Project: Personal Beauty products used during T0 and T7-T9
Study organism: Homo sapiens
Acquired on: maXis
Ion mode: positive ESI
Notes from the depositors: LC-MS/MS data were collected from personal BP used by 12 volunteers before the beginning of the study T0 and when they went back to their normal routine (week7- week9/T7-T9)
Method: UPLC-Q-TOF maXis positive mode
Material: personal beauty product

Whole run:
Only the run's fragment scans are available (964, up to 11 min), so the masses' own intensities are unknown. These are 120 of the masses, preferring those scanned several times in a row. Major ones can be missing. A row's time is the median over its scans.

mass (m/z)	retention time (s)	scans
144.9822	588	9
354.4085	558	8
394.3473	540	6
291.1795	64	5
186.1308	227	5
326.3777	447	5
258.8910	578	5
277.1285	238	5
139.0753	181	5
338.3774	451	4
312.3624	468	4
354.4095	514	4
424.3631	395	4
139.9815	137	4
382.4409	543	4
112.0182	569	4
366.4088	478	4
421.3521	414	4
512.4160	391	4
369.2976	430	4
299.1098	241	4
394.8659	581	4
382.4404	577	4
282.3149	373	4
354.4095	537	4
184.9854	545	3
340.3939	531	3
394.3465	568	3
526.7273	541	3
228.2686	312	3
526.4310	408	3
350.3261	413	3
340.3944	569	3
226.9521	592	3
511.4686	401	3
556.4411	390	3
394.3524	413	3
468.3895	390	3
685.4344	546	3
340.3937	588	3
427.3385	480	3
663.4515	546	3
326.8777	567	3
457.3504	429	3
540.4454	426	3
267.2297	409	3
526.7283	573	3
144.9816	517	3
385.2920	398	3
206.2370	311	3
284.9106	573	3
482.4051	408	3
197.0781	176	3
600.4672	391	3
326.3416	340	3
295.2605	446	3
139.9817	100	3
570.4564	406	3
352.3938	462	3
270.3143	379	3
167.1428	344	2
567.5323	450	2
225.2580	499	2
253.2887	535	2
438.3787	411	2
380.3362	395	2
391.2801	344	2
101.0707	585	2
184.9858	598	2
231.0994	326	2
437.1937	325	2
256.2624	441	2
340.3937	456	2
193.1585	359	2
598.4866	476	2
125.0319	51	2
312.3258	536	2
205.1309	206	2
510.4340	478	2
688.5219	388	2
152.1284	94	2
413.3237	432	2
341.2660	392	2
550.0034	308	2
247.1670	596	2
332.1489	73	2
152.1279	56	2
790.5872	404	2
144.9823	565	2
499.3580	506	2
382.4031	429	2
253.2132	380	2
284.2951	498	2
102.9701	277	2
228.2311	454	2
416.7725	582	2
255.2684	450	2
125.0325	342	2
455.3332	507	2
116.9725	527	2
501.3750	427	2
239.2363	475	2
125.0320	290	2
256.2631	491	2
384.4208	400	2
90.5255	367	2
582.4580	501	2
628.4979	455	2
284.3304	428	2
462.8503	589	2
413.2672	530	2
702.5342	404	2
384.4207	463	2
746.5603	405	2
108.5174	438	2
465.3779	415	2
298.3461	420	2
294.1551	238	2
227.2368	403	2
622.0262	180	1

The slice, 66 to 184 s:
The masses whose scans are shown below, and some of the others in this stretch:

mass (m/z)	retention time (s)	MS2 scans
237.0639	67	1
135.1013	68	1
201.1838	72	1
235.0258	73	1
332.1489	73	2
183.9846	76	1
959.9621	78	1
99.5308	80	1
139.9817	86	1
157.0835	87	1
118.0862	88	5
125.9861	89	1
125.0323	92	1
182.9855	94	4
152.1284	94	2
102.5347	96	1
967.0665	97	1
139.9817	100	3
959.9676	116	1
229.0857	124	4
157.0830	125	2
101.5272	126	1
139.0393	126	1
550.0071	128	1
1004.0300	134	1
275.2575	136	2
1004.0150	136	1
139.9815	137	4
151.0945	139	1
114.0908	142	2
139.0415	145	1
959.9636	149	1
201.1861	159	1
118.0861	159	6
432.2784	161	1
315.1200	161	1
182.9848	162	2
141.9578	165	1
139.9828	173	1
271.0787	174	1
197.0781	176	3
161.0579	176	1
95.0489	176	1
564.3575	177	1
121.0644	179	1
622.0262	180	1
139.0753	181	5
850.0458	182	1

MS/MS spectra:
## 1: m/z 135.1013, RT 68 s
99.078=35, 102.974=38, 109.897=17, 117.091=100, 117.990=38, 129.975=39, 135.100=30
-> Likely formula C6H14O3 ([M+H]+, ion C6H15O3+).

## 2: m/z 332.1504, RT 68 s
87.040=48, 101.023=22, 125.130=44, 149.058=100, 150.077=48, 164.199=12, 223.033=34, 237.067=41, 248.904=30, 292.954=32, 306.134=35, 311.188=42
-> The ion is C18H22NO5+. This scan alone may not settle the call. Some main peaks are unassigned, so the spectrum may be mixed.

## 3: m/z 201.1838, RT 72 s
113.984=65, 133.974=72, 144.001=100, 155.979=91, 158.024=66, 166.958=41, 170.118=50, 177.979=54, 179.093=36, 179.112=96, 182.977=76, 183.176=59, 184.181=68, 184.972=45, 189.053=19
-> Best ion formula, uncertain: C12H25O2+. This scan alone may not settle the call. Some main peaks are unassigned, so the spectrum may be mixed.

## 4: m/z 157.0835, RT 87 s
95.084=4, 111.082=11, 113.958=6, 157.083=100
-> Best ion formula, uncertain: C6H14NaO3+. Another ion of the same compound would help confirm this.

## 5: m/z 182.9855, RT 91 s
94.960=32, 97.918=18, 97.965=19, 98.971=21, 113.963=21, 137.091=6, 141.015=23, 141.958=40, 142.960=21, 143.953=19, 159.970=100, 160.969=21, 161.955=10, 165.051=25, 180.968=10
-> Likely inorganic or metal-containing ion. This scan alone may not settle the call. Estimated probability 0.78.

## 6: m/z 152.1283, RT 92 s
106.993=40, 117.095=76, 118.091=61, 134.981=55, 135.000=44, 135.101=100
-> Best ion formula, uncertain: C6H18NO3+. This scan alone may not settle the call.

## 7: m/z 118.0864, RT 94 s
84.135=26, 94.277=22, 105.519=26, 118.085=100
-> Best ion formula, uncertain: C5H12NO2+. This scan alone may not settle the call.

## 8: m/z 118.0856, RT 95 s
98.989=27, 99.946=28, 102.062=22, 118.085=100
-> Best ion formula, uncertain: C5H12NO2+. This scan alone may not settle the call.

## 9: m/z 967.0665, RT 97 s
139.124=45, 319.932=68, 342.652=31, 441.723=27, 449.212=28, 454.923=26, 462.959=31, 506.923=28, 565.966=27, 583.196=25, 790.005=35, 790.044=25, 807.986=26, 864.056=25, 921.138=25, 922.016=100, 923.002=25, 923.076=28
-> Neutral losses: CO2 to 923.076.

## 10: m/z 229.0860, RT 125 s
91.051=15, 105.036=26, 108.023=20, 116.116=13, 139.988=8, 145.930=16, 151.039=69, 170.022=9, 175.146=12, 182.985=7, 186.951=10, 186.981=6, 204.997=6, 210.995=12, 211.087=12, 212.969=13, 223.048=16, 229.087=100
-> Tentatively oxybenzone, COc1ccc(C(=O)c2ccccc2)c(O)c1 or a related isomer (C14H12O3, [M+H]+).

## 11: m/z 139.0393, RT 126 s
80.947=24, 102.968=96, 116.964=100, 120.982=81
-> Best ion formula, uncertain: C7H7O3+. This scan alone may not settle the call. Some main peaks are unassigned, so the spectrum may be mixed.

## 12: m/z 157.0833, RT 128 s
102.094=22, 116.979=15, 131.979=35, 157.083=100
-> Best ion formula, uncertain: C6H14NaO3+. Another ion of the same compound would help confirm this.

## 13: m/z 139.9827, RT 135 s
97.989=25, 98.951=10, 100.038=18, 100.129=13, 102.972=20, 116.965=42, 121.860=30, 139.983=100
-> Likely inorganic or metal-containing ion. This scan alone may not settle the call. Estimated probability 0.57.

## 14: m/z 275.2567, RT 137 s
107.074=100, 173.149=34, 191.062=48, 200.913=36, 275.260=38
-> Best ion formula, uncertain: C16H35O3+. This scan alone may not settle the call. Some main peaks are unassigned, so the spectrum may be mixed.

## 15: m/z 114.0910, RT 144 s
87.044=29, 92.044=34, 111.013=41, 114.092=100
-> Best ion formula, uncertain: C6H12NO+.

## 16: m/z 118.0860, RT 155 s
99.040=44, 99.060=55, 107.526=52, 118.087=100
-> Best ion formula, uncertain: C5H12NO2+. This scan alone may not settle the call. Some main peaks are unassigned, so the spectrum may be mixed.

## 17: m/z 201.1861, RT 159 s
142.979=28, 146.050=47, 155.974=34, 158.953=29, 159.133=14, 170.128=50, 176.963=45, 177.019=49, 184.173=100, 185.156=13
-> Best ion formula, uncertain: C12H25O2+. This scan alone may not settle the call. Some main peaks are unassigned, so the spectrum may be mixed.

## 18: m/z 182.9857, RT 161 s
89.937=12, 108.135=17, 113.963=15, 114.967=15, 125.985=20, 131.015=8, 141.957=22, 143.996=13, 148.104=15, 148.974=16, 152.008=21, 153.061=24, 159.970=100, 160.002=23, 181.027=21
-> Likely inorganic or metal-containing ion. This scan alone may not settle the call. Estimated probability 0.74.

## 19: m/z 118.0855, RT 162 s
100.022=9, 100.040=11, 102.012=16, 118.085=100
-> Best ion formula, uncertain: C5H12NO2+. This scan alone may not settle the call.

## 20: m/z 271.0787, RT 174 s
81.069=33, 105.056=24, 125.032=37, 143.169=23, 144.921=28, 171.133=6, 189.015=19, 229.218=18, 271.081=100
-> The ion is C10H16NaO7+. Another ion of the same compound would help confirm this.

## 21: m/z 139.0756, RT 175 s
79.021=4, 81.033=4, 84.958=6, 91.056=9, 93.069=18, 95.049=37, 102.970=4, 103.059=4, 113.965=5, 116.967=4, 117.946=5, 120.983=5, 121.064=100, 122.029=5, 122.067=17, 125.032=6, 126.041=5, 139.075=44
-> Likely formula C8H10O2 ([M+H]+, ion C8H11O2+). This scan alone may not settle the call. Estimated probability 0.80.
Assigned peaks: 81.033 C5H5O+ | 91.056 C7H7+ | 93.069 C7H9+ | 95.049 C6H7O+ | 121.064 C8H9O+ | 139.075 C8H11O2+ precursor
Candidates for C8H10O2 [M+H]+, with the chance of each: 0.10 Anisyl alcohol, COc1ccc(CO)cc1 | 0.90 none of these

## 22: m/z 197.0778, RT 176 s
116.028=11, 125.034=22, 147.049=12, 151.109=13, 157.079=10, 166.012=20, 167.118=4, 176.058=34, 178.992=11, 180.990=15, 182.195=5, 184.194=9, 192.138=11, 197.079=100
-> Best ion formula, uncertain: C8H14NaO4+. Another ion of the same compound would help confirm this.

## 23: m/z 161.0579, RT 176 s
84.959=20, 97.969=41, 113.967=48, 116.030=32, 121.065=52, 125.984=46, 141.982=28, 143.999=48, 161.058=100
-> The ion is C8H10NaO2+. Another ion of the same compound would help confirm this. Some main peaks are unassigned, so the spectrum may be mixed.

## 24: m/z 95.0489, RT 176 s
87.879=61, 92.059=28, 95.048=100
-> Best ion formula, uncertain: C6H7O+. Possibly formed in the source.

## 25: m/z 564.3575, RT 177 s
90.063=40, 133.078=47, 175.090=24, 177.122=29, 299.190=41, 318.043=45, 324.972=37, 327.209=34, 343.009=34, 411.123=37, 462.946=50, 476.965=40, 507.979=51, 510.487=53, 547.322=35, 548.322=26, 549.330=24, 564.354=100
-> Best ion formula, uncertain: C24H54NO13+. This scan alone may not settle the call. Some main peaks are unassigned, so the spectrum may be mixed.

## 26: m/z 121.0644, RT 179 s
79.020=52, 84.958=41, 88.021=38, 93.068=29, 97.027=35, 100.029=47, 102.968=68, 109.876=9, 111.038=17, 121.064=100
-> The ion is C8H9O+. This scan alone may not settle the call.

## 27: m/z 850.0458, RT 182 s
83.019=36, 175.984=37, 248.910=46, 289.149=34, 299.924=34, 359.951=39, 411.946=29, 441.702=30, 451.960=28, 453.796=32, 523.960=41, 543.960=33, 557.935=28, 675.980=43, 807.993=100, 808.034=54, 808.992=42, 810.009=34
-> Neutral losses: C2H2O to 808.034, C3H6 to 807.993.

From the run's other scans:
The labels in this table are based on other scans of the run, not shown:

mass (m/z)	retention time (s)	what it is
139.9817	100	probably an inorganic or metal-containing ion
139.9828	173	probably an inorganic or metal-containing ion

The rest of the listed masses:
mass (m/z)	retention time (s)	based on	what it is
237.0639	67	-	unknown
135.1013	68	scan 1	probably C6H14O3 [M+H]+
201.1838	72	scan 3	tentatively C12H25O2+ (the spectrum may be mixed)
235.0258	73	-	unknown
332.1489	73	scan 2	probably C18H22NO5+ (the spectrum may be mixed)
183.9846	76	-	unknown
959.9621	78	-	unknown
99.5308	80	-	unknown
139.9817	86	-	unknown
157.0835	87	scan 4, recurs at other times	tentatively C6H14NaO3+ (perhaps background, or a peak's tail)
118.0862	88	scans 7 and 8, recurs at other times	tentatively C5H12NO2+ (perhaps background, or a peak's tail)
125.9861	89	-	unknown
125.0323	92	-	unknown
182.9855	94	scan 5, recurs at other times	probably an inorganic or metal-containing ion (perhaps background, or a peak's tail)
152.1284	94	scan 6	tentatively C6H18NO3+
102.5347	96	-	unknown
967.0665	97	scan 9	unknown
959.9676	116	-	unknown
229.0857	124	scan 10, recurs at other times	tentatively oxybenzone or an isomer, C14H12O3 [M+H]+ (perhaps background, or a peak's tail)
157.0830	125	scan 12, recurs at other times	tentatively C6H14NaO3+ (perhaps background, or a peak's tail)
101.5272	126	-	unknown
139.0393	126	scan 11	tentatively C7H7O3+ (the spectrum may be mixed)
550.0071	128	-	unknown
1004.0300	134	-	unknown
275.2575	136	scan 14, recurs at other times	tentatively C16H35O3+ (the spectrum may be mixed) (perhaps background, or a peak's tail)
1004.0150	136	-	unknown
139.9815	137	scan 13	probably an inorganic or metal-containing ion
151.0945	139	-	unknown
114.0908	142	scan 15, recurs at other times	tentatively C6H12NO+ (perhaps background, or a peak's tail)
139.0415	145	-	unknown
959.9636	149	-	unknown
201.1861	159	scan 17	tentatively C12H25O2+ (the spectrum may be mixed)
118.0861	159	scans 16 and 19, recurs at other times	tentatively C5H12NO2+ (the spectrum may be mixed) (perhaps background, or a peak's tail)
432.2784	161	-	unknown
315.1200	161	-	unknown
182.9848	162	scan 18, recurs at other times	probably an inorganic or metal-containing ion (perhaps background, or a peak's tail)
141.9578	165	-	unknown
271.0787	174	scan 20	probably C10H16NaO7+
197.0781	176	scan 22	tentatively C8H14NaO4+
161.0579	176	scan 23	probably C8H10NaO2+ (the spectrum may be mixed)
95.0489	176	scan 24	tentatively C6H7O+
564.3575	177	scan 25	tentatively C24H54NO13+ (the spectrum may be mixed)
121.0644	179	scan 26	probably C8H9O+
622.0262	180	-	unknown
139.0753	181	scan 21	probably C8H10O2 [M+H]+
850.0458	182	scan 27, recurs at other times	unknown (perhaps background, or a peak's tail)